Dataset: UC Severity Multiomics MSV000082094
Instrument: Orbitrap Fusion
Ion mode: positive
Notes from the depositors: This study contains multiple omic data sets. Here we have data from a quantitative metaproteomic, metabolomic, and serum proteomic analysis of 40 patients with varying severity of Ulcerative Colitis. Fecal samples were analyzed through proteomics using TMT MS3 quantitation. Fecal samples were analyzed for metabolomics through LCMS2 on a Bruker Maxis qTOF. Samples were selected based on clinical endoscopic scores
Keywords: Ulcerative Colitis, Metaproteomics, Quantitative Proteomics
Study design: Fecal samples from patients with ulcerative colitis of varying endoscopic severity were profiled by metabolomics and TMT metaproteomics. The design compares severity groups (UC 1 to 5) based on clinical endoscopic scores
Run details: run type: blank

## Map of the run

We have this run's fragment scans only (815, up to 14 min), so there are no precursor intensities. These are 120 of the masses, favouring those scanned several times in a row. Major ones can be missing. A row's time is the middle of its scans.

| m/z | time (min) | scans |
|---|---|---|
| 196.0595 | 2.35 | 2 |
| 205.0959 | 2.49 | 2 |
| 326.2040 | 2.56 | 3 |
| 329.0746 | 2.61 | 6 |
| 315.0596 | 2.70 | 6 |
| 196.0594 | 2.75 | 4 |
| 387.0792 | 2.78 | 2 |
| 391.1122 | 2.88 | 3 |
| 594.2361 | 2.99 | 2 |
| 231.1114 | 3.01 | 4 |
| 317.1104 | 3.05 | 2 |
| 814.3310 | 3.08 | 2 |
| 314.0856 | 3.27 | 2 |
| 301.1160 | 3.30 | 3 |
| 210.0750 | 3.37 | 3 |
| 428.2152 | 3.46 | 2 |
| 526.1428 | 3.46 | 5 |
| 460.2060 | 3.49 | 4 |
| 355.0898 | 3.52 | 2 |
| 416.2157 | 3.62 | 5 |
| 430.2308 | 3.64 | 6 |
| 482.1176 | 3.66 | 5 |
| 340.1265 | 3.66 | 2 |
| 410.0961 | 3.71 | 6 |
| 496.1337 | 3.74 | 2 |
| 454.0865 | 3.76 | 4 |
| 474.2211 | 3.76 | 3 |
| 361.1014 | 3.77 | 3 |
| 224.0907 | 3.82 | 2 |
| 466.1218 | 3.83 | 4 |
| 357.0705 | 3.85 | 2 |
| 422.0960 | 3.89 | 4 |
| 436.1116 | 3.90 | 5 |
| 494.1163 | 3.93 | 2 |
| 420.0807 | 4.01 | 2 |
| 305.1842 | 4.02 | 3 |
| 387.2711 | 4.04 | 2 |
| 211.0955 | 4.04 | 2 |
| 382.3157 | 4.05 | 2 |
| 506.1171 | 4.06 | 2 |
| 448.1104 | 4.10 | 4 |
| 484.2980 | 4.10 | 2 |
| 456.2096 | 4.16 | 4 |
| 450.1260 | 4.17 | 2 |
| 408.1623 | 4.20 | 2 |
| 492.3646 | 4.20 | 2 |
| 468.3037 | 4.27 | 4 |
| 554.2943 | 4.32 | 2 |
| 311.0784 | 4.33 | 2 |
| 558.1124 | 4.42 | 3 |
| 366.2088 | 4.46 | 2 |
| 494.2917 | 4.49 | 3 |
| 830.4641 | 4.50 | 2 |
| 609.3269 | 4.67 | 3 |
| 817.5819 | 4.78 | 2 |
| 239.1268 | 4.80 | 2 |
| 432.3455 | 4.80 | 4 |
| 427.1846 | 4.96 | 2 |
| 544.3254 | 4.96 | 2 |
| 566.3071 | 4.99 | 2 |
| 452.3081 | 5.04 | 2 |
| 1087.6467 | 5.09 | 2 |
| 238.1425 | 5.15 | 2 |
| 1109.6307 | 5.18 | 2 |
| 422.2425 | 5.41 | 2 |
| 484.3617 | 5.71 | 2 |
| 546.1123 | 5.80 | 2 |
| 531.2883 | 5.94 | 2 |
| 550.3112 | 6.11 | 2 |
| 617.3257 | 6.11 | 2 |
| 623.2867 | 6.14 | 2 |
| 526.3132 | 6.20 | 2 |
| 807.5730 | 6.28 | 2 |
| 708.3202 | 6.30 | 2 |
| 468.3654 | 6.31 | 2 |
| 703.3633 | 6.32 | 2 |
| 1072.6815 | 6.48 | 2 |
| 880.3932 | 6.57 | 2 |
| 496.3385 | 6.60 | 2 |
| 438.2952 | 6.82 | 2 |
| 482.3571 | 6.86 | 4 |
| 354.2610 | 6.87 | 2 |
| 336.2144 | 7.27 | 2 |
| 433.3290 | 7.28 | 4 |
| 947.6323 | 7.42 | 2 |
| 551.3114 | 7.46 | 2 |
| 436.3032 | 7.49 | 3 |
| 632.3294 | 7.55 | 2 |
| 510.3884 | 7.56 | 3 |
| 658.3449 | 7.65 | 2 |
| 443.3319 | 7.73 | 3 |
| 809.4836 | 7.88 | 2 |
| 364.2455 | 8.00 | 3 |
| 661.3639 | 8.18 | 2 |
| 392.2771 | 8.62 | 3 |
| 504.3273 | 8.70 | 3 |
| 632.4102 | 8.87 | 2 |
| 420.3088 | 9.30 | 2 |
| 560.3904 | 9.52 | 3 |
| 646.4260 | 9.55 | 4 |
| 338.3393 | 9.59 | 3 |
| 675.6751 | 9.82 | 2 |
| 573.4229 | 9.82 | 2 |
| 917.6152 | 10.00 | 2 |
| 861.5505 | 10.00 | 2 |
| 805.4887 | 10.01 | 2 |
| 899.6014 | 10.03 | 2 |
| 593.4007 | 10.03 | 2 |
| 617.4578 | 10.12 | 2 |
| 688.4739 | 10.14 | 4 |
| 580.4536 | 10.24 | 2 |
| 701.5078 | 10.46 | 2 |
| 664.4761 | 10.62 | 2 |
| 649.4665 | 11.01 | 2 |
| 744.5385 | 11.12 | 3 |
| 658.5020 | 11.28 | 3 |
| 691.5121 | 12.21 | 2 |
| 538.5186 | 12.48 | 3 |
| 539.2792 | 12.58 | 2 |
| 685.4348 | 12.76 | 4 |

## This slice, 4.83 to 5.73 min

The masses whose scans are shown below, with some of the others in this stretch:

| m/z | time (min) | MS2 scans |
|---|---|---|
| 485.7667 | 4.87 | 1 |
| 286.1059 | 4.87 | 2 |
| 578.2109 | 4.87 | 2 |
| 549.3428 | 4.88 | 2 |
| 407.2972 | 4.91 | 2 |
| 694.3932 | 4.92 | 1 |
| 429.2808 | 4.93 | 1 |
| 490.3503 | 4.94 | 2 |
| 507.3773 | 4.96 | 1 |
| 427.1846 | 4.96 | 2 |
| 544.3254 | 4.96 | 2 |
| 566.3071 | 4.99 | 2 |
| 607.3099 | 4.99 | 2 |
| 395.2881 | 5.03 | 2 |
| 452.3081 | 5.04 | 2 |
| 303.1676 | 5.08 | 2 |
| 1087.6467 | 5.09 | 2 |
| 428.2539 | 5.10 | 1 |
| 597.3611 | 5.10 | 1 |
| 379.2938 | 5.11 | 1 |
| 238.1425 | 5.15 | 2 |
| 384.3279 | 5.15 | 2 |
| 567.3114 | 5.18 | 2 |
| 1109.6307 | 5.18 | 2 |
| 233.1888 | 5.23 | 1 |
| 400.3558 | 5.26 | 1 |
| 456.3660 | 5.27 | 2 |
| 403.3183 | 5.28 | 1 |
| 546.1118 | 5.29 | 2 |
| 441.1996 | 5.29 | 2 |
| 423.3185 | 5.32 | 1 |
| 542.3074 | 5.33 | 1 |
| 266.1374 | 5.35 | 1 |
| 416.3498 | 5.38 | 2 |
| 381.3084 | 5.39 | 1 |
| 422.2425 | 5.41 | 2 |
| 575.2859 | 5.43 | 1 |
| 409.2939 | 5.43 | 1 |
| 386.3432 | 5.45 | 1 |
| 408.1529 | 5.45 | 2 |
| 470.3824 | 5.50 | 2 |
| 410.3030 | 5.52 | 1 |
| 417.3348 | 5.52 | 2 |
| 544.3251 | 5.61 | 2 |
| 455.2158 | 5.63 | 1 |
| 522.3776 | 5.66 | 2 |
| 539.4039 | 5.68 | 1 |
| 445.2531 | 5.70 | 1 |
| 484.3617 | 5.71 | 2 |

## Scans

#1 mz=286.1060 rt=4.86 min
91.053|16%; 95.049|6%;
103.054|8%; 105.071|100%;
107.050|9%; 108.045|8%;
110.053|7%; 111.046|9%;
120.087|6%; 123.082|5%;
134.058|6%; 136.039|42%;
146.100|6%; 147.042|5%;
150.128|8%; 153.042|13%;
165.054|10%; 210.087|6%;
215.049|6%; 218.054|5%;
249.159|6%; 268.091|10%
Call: Ion C16H16NO4+, likely [M+H]+ of C16H15NO4; structure open. Class: Benzene and substituted derivatives.
Peak formulas, by exact mass:
  m/z 91.053 C7H7+
  m/z 95.049 C6H7O+
  m/z 103.054 C8H7+
  m/z 105.071 C8H9+
  m/z 108.045 C6H6NO+
  m/z 136.039 C7H6NO2+
  m/z 153.042 C7H7NO3+•
  m/z 165.054 C9H9O3+
Ranked candidates for C16H15NO4 [M+H]+:
  2-hydroxy-5-(3-phenylpropanoylamino)benzoic acid, O=C(CCc1ccccc1)Nc1ccc(O)c(C(=O)O)c1 (42%)
  not listed (58%)

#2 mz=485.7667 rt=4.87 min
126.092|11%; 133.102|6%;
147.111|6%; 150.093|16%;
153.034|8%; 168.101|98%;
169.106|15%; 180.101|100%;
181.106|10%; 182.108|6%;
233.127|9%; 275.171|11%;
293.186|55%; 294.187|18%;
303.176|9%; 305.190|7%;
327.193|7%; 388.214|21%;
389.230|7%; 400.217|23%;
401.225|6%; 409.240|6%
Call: By mass alone: 133.102 C10H13+, 126.092 C7H12NO+. Formula: undetermined. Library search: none.

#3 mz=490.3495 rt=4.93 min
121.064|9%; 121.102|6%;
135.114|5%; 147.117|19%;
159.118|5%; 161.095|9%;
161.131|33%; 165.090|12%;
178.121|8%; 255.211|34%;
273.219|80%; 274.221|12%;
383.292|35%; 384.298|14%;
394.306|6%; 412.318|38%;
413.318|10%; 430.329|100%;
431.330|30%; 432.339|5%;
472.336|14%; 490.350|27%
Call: Ion C29H48NO5+, likely [M+H]+ of C29H47NO5; structure open. Class: Steroids and steroid derivatives.
Peak formulas, by exact mass:
  m/z 121.064 C8H9O+
  m/z 121.102 C9H13+
  m/z 147.117 C11H15+
  m/z 161.095 C11H13O+
  m/z 161.131 C12H17+
  m/z 165.090 C10H13O2+
  m/z 178.121 C11H16NO+
  m/z 255.211 C19H27+
  m/z 273.219 C19H29O+
  m/z 383.292 C26H39O2+
  m/z 412.318 C27H42NO2+ (C2H6O3 lost)
  m/z 430.329 C27H44NO3+ (C2H4O2 lost)
  m/z 490.350 C29H48NO5+ (precursor)
Ranked candidates for C29H47NO5 [M+H]+:
  CC(=O)OC1CC(CO)CNC12OC1CC3C4CCC5CC(O)CCC5(C)C4CCC3(C)C1C2C (in silico) (15%)
  CC(=O)OC1CCC2(C)C(CCC3C2CCC2(C)C3CC3OC4(NCC(CO)CC4O)C(C)C32)C1 (in silico) (3%)
  not listed (82%)

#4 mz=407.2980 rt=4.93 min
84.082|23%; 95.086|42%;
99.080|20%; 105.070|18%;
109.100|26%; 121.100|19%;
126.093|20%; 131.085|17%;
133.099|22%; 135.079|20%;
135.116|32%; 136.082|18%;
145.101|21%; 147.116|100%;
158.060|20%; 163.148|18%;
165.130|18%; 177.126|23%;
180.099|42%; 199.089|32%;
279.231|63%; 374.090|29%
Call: By mass alone: 163.148 C12H19+, 145.101 C11H13+, 131.085 C10H11+, 105.070 C8H9+, 95.086 C7H11+. Formula: undetermined. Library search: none.

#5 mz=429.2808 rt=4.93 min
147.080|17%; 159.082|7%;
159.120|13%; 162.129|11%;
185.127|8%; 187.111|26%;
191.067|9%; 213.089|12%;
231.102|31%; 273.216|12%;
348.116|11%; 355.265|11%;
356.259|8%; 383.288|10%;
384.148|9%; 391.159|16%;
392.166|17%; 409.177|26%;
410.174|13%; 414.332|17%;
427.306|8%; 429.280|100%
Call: Formula: undetermined. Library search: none.

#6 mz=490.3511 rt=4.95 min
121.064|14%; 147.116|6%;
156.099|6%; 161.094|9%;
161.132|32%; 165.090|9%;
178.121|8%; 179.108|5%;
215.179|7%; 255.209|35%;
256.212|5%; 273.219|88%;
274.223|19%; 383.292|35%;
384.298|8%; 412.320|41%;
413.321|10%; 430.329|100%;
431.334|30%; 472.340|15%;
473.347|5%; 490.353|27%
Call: Ion C29H48NO5+, likely [M+H]+ of C29H47NO5; structure open.
Peak formulas, by exact mass:
  m/z 121.064 C8H9O+
  m/z 147.116 C11H15+
  m/z 161.094 C11H13O+
  m/z 161.132 C12H17+
  m/z 165.090 C10H13O2+
  m/z 178.121 C11H16NO+
  m/z 215.179 C16H23+
  m/z 255.209 C19H27+
  m/z 273.219 C19H29O+
  m/z 383.292 C26H39O2+
  m/z 412.320 C27H42NO2+ (C2H6O3 lost)
  m/z 430.329 C27H44NO3+ (C2H4O2 lost)
  m/z 472.340 C29H46NO4+ (H2O lost)
  m/z 490.353 C29H48NO5+ (precursor)
Ranked candidates for C29H47NO5 [M+H]+:
  CC(=O)OC1CC(CO)CNC12OC1CC3C4CCC5CC(O)CCC5(C)C4CCC3(C)C1C2C (in silico) (15%)
  CC(=O)OC1CCC2(C)C(CCC3C2CCC2(C)C3CC3OC4(NCC(CO)CC4O)C(C)C32)C1 (in silico) (3%)
  not listed (82%)

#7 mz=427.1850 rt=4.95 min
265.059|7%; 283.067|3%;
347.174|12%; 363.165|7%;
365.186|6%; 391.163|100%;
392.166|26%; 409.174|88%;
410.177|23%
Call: Ion C23H27N2O6+, likely [M+H]+ of C23H26N2O6; structure open. Class: Diazanaphthalenes.
Peak formulas, by exact mass:
  m/z 265.059 C15H9N2O3+
  m/z 347.174 C22H23N2O2+ (CH4O4 lost)
  m/z 365.186 C22H25N2O3+ (CH2O3 lost)
  m/z 391.163 C23H23N2O4+ (2 H2O lost)
  m/z 409.174 C23H25N2O5+ (H2O lost)

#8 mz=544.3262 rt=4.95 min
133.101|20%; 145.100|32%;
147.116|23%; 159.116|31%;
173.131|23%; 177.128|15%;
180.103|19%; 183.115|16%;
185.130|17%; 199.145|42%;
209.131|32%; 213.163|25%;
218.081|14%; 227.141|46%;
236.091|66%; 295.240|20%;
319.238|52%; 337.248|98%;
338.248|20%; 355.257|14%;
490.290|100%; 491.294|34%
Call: Ion C31H46NO7+, likely [M+H]+ of C31H45NO7; structure open.
Peak formulas, by exact mass:
  m/z 133.101 C10H13+
  m/z 145.100 C11H13+
  m/z 147.116 C11H15+
  m/z 159.116 C12H15+
  m/z 173.131 C13H17+
  m/z 177.128 C12H17O+
  m/z 183.115 C14H15+
  m/z 209.131 C16H17+
  m/z 213.163 C16H21+
  m/z 218.081 C12H12NO3+
  m/z 227.141 C16H19O+
  m/z 236.091 C12H14NO4+
  m/z 295.240 C22H31+
  m/z 319.238 C24H31+
  m/z 338.248 C23H32NO+
Ranked candidates for C31H45NO7 [M+H]+:
  CC(CCC(=O)Nc1ccc(O)c(C(=O)O)c1)C1CCC2C3C(O)CC4CC(O)CCC4(C)C3CC(O)C12C (in silico) (19%)
  not listed (81%)

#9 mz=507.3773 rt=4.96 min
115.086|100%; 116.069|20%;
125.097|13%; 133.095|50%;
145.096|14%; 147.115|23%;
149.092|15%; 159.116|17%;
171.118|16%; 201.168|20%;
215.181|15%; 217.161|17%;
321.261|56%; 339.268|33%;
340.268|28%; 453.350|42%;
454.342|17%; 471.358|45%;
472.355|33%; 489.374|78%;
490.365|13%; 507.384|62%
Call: Precursor loses 2 H2O to 471.358. By mass alone: 145.096 C6H13N2O2+, 116.069 C5H10NO2+, 115.086 C5H11N2O+. Formula: undetermined. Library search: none.

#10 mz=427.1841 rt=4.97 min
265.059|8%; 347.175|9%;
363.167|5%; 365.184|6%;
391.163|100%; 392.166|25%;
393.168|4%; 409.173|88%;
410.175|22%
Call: Ion C23H27N2O6+, likely [M+H]+ of C23H26N2O6; structure open.
Peak formulas, by exact mass:
  m/z 265.059 C15H9N2O3+
  m/z 347.175 C22H23N2O2+ (CH4O4 lost)
  m/z 365.184 C22H25N2O3+ (CH2O3 lost)
  m/z 391.163 C23H23N2O4+ (2 H2O lost)
  m/z 409.173 C23H25N2O5+ (H2O lost)

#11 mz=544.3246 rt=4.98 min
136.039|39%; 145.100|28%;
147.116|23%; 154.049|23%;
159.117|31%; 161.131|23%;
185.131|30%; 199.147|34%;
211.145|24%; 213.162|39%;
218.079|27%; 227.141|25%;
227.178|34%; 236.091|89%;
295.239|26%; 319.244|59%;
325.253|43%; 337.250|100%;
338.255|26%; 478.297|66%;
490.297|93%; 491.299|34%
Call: Ion C31H46NO7+, likely [M+H]+ of C31H45NO7; structure open. Class: Steroids and steroid derivatives.
Peak formulas, by exact mass:
  m/z 136.039 C7H6NO2+
  m/z 145.100 C11H13+
  m/z 147.116 C11H15+
  m/z 154.049 C7H8NO3+
  m/z 159.117 C12H15+
  m/z 161.131 C12H17+
  m/z 185.131 C14H17+
  m/z 199.147 C15H19+
  m/z 213.162 C16H21+
  m/z 218.079 C12H12NO3+
  m/z 227.141 C16H19O+
  m/z 227.178 C17H23+
  m/z 236.091 C12H14NO4+
  m/z 295.239 C22H31+
  m/z 325.253 C23H33O+
  m/z 337.250 C24H33O+
  m/z 478.297 C30H40NO4+
  m/z 490.297 C31H40NO4+ (3 H2O lost)
Ranked candidates for C31H45NO7 [M+H]+:
  CC(CCC(=O)Nc1ccc(O)c(C(=O)O)c1)C1CCC2C3C(O)CC4CC(O)CCC4(C)C3CC(O)C12C (in silico) (19%)
  not listed (81%)

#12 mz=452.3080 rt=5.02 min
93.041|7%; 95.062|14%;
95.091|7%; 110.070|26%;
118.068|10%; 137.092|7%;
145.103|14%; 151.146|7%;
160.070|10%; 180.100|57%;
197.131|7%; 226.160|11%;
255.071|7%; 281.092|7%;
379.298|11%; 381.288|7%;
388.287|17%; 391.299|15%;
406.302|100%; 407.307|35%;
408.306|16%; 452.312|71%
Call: Precursor loses CH2O2 to 406.302. Formula: undetermined. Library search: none.

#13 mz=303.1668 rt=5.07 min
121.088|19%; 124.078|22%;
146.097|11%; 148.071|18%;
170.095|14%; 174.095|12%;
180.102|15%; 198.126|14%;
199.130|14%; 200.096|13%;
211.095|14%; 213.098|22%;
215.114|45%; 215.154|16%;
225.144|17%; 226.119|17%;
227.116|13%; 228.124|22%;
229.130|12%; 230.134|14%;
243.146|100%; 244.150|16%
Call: Best ion formula, uncertain: C17H23N2O3+. A better scan would help confirm this. Some main peaks are unassigned, so the spectrum may be mixed.

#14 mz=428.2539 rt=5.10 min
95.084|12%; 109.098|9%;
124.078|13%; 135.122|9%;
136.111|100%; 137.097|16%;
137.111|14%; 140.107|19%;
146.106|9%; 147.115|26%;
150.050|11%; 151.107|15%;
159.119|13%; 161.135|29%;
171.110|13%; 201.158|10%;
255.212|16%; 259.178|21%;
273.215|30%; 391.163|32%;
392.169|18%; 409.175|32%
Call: By mass alone: 151.107 C5H15N2O3+, 140.107 C8H14NO+, 136.111 C9H14N+. Formula: undetermined. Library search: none.

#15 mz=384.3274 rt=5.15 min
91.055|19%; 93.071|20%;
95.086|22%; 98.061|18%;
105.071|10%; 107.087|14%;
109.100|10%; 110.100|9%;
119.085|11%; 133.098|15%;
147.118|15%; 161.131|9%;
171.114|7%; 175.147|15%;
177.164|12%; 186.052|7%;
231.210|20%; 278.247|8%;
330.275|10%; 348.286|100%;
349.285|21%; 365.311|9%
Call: By mass alone: 119.085 C9H11+, 105.071 C8H9+, 98.061 C5H8NO+, 95.086 C7H11+, 91.055 C7H7+. Formula: undetermined. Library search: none.

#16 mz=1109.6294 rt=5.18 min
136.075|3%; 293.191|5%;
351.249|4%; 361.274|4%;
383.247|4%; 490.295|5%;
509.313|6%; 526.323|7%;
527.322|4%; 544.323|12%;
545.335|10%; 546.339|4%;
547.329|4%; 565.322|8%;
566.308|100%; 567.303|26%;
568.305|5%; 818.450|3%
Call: Best ion formula, uncertain: C62H90N2NaO14+. Another ion of the same compound would help confirm this. Some main peaks are unassigned, so the spectrum may be mixed.

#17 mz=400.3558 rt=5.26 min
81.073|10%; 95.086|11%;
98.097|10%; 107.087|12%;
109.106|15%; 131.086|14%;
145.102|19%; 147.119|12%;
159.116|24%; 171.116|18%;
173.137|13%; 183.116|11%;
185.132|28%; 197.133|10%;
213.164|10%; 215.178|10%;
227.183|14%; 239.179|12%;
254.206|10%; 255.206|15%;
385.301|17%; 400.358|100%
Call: Best ion formula, uncertain: C27H46NO+.

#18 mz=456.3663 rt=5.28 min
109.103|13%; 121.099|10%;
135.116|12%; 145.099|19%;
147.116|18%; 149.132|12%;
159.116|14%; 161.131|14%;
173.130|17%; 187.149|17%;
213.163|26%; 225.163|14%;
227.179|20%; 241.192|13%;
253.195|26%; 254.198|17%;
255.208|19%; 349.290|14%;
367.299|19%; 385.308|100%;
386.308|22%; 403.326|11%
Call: Ion C26H50NO5+, likely [M+NH4]+ of C26H46O5; structure open. Class: Steroids and steroid derivatives.
Peak formulas, by exact mass:
  m/z 135.116 C10H15+
  m/z 147.116 C11H15+
  m/z 149.132 C11H17+
  m/z 159.116 C12H15+
  m/z 161.131 C12H17+
  m/z 213.163 C16H21+
  m/z 225.163 C17H21+
  m/z 227.179 C17H23+
  m/z 241.192 C18H25+
  m/z 367.299 C26H39O+
  m/z 385.308 C26H41O2+
Ranked candidates for C26H46O5 [M+NH4]+:
  CC(CCC(O)CCO)C1CCC2C3C(O)CC4CC(O)CCC4(C)C3CC(O)C12C (16%)
  CC(O)C(O)CCC(C)C1CCC2C3C(O)CC4CC(O)CCC4(C)C3CC(O)C12C (14%)
  not listed (70%)

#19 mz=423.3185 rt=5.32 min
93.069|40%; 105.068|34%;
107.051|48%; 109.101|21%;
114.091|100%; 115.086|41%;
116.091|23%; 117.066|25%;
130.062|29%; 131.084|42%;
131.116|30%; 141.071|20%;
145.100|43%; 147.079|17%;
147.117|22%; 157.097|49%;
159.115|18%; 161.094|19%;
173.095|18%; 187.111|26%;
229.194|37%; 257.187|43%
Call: Best ion formula, uncertain: C24H43N2O4+. Class: Steroids and steroid derivatives.
Peak formulas, by exact mass:
  m/z 93.069 C7H9+
  m/z 109.101 C8H13+
  m/z 114.091 C6H12NO+
  m/z 115.086 C5H11N2O+
  m/z 117.066 C4H9N2O2+
  m/z 131.084 C10H11+
  m/z 141.071 C11H9+
  m/z 145.100 C11H13+
  m/z 147.079 C10H11O+
  m/z 147.117 C11H15+
  m/z 157.097 C7H13N2O2+
  m/z 161.094 C11H13O+
  m/z 173.095 C12H13O+
  m/z 187.111 C13H15O+
  m/z 229.194 C17H25+
  m/z 257.187 C13H25N2O3+
Ranked candidates for C24H42N2O4 [M+H]+:
  CC(CCC(=O)NN)C1CCC2C3C(O)CC4CC(O)CCC4(C)C3CC(O)C12C (39%)
  not listed (61%)

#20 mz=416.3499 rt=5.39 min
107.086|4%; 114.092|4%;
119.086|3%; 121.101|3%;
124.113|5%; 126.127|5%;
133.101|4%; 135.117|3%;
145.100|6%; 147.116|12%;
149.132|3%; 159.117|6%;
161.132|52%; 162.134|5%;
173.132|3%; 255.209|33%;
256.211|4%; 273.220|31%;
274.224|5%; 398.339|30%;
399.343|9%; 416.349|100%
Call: Formula C27H45NO2, ion [M+H]+. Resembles Tomatidine (C12(C)CCC(O)CC1CCC1C2CCC2(C)C1CC1OC3(CCC(C)CN3)C(C)C12) but not peak for peak; possibly an isomer.
Peak formulas, by exact mass:
  m/z 107.086 C8H11+
  m/z 114.092 C6H12NO+
  m/z 126.127 C8H16N+
  m/z 135.117 C10H15+
  m/z 145.100 C11H13+
  m/z 147.116 C11H15+
  m/z 159.117 C12H15+
  m/z 161.132 C12H17+
  m/z 255.209 C19H27+
  m/z 273.220 C19H29O+
  m/z 398.339 C27H44NO+ (H2O lost)
  m/z 416.349 C27H46NO2+ (precursor)

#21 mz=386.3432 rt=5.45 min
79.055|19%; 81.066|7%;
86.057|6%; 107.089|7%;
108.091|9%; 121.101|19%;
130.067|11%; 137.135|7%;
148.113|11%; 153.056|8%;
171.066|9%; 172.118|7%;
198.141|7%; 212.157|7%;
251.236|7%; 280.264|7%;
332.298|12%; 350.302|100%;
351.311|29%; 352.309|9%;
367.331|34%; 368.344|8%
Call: By mass alone: 121.101 C9H13+, 79.055 C6H7+. Formula: undetermined. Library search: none.

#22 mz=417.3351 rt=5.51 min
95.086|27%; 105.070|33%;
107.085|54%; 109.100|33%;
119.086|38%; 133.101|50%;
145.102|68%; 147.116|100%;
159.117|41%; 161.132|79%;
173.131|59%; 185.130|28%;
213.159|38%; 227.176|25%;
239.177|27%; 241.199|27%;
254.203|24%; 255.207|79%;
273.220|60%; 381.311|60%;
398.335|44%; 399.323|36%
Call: Ion formula C27H45O3+; adduct and structure open. Class: Steroids and steroid derivatives.
Peak formulas, by exact mass:
  m/z 95.086 C7H11+
  m/z 105.070 C8H9+
  m/z 107.085 C8H11+
  m/z 109.100 C8H13+
  m/z 119.086 C9H11+
  m/z 133.101 C10H13+
  m/z 145.102 C11H13+
  m/z 147.116 C11H15+
  m/z 159.117 C12H15+
  m/z 161.132 C12H17+
  m/z 173.131 C13H17+
  m/z 254.203 C19H26+•
  m/z 273.220 C19H29O+
  m/z 381.311 C27H41O+ (2 H2O lost)
  m/z 399.323 C27H43O2+ (H2O lost)

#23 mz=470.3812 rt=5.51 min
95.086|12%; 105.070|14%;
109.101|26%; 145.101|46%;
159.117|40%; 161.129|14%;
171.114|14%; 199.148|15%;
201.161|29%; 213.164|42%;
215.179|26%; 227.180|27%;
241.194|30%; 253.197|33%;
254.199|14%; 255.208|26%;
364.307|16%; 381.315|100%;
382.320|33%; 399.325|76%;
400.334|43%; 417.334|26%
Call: Likely 5beta-Bufol, CC(CCCC(C)(O)CO)C1CCC2C3C(O)CC4CC(O)CCC4(C)C3CC(O)C12C or a close isomer (C27H48O5, [M+NH4]+). Class: Steroids and steroid derivatives.
Peak formulas, by exact mass:
  m/z 105.070 C8H9+
  m/z 109.101 C8H13+
  m/z 145.101 C11H13+
  m/z 159.117 C12H15+
  m/z 199.148 C15H19+
  m/z 213.164 C16H21+
  m/z 215.179 C16H23+
  m/z 241.194 C18H25+
  m/z 255.208 C19H27+
  m/z 364.307 C19H42NO5+
  m/z 381.315 C27H41O+
  m/z 399.325 C27H43O2+
  m/z 400.334 C27H44O2+•
  m/z 417.334 C27H45O3+ (2 H2O + NH3 lost)
Ranked candidates for C27H48O5 [M+NH4]+:
  5beta-Bufol, CC(CCCC(C)(O)CO)C1CCC2C3C(O)CC4CC(O)CCC4(C)C3CC(O)C12C (25%)
  5b-Cholestane-3a,7a,12a,24,25-pentol, CC(CCC(O)C(C)(C)O)C1CCC2C3C(O)CC4CC(O)CCC4(C)C3CC(O)C12C (8%)
  5beta-cholestane-3alpha,7alpha,12alpha,24,26-pentol, CC(CO)C(O)CCC(C)C1CCC2C3C(O)CC4CC(O)CCC4(C)C3CC(O)C12C (7%)
  Latimerol, CC(CCCC(CO)CO)C1CCC2C3C(O)CC4CC(O)CCC4(C)C3CC(O)C12C (5%)
  5b-Cholestane-3a,7a,12a,23R,25-pentol, CC(CC(O)CC(C)(C)O)C1CCC2C3C(O)CC4CC(O)CCC4(C)C3CC(O)C12C (5%)
  not listed (50%)

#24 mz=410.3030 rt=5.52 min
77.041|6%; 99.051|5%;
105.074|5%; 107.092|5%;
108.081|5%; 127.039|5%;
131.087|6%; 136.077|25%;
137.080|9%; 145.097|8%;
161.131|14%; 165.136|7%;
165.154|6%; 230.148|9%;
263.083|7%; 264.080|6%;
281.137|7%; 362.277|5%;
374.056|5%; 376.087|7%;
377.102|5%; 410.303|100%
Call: Best ion formula, uncertain: C27H40NO2+.

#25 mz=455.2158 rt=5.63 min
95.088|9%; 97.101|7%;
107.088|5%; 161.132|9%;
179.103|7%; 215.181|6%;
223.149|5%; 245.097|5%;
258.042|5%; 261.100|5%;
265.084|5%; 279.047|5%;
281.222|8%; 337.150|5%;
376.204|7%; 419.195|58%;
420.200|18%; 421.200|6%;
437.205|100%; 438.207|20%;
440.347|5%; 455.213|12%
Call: Best ion formula, uncertain: C25H31N2O6+.
Peak formulas, by exact mass:
  m/z 97.101 C7H13+
  m/z 161.132 C12H17+
  m/z 179.103 C6H15N2O4+
  m/z 261.100 C17H13N2O+
  m/z 265.084 C17H13O3+
  m/z 419.195 C25H27N2O4+ (2 H2O lost)
  m/z 437.205 C25H29N2O5+ (H2O lost)
  m/z 455.213 C25H31N2O6+ (precursor)

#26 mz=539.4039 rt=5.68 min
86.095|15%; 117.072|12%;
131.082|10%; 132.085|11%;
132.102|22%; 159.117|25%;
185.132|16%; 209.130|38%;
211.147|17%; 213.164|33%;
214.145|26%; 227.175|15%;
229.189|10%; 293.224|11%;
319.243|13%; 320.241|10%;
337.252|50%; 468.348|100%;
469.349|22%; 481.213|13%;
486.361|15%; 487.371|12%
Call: Likely Ile-CA, CCC(C)C(NC(=O)CCC(C)C1CCC2C3C(O)CC4CC(O)CCC4(C)C3CC(O)C12C)C(=O)O or a close isomer (C30H51NO6, [M+NH4]+). Class: Steroids and steroid derivatives.
Peak formulas, by exact mass:
  m/z 86.095 C5H12N+
  m/z 131.082 C5H11N2O2+
  m/z 132.102 C6H14NO2+
  m/z 159.117 C12H15+
  m/z 185.132 C14H17+
  m/z 209.130 C16H17+
  m/z 211.147 C16H19+
  m/z 213.164 C16H21+
  m/z 214.145 C11H20NO3+
  m/z 227.175 C12H23N2O2+
  m/z 229.189 C12H25N2O2+
  m/z 293.224 C22H29+
  m/z 320.241 C16H34NO5+
  m/z 468.348 C30H46NO3+
  m/z 487.371 C26H51N2O6+ (C4H4 lost)

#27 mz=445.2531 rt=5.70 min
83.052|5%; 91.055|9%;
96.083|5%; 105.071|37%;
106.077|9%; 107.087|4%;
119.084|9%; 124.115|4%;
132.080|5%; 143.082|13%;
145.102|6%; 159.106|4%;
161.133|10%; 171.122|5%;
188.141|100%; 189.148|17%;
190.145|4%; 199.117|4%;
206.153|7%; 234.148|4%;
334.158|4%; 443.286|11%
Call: By mass alone: 161.133 C12H17+, 145.102 C11H13+, 91.055 C7H7+. Formula: undetermined. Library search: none.

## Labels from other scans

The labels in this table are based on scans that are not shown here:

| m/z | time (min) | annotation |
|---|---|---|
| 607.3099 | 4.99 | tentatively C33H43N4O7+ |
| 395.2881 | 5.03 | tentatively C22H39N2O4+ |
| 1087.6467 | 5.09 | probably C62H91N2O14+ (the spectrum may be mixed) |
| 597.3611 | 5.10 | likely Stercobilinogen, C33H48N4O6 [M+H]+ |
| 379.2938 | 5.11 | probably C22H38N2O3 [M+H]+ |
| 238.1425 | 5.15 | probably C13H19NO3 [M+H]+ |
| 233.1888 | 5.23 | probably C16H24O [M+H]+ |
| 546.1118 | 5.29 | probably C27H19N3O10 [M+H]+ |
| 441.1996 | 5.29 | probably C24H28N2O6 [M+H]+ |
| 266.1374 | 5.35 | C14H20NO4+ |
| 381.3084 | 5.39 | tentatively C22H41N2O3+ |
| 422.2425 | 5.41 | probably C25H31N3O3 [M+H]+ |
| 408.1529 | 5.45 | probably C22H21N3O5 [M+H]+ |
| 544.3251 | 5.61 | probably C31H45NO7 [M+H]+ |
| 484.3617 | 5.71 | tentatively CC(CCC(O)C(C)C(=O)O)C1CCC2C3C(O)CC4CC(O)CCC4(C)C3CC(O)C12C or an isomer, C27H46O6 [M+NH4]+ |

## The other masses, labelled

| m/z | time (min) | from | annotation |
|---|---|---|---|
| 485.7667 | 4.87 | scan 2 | unknown |
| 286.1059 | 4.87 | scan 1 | probably C16H15NO4 [M+H]+ |
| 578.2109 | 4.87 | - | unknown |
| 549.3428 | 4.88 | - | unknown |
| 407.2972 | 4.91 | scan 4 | unknown |
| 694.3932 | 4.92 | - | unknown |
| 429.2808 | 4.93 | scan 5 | unknown |
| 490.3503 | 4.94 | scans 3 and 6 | probably C29H47NO5 [M+H]+ |
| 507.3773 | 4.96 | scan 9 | unknown |
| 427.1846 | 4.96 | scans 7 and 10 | probably C23H26N2O6 [M+H]+ |
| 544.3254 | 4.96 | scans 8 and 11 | probably C31H45NO7 [M+H]+ |
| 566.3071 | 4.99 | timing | probably [M+Na]+ of the molecule that gives 544.3254 (C31H45NO7) |
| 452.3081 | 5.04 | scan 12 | unknown |
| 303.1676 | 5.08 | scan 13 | tentatively C17H23N2O3+ (the spectrum may be mixed) |
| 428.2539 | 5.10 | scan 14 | unknown |
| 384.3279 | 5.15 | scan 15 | unknown |
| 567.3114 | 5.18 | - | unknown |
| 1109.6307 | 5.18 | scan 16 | tentatively C62H90N2NaO14+ (the spectrum may be mixed) |
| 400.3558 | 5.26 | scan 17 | tentatively C27H46NO+ |
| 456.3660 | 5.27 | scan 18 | probably C26H46O5 [M+NH4]+ |
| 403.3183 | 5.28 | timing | probably [M+H-2H2O]+ of the molecule that gives 456.3660 (C26H46O5) |
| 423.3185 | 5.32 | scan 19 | tentatively C24H43N2O4+ |
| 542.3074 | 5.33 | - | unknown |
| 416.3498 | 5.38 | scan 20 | tentatively Tomatidine or an isomer, C27H45NO2 [M+H]+ |
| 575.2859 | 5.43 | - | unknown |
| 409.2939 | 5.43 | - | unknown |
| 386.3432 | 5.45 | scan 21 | unknown |
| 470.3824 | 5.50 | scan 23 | likely 5beta-Bufol or an isomer, C27H48O5 [M+NH4]+ |
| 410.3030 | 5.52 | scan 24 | tentatively C27H40NO2+ |
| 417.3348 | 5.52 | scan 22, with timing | probably [M+H-2H2O]+ of the molecule that gives 470.3824 (likely 5beta-Bufol or an isomer) |
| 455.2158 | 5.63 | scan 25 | tentatively C25H31N2O6+ |
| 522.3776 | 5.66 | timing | probably [M+H]+ of the molecule that gives 539.4039 (likely Ile-CA or an isomer) |
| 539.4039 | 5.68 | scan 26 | likely Ile-CA or an isomer, C30H51NO6 [M+NH4]+ |
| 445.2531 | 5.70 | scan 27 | unknown |

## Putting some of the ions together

- At 4.96 min, 2 masses probably come from one molecule, C31H45NO7: 544.3254 [M+H]+ and 566.3071 [M+Na]+.
- At 5.27 min, 2 masses probably come from one molecule, C26H46O5: 456.3660 [M+NH4]+ and 403.3183 [M+H-2H2O]+.
- At 5.50 min, 2 masses probably come from one molecule, likely 5beta-Bufol or an isomer (C27H48O5): 470.3824 [M+NH4]+ and 417.3348 [M+H-2H2O]+.
- At 5.68 min, 2 masses probably come from one molecule, likely Ile-CA or an isomer (C30H51NO6): 539.4039 [M+NH4]+ and 522.3776 [M+H]+.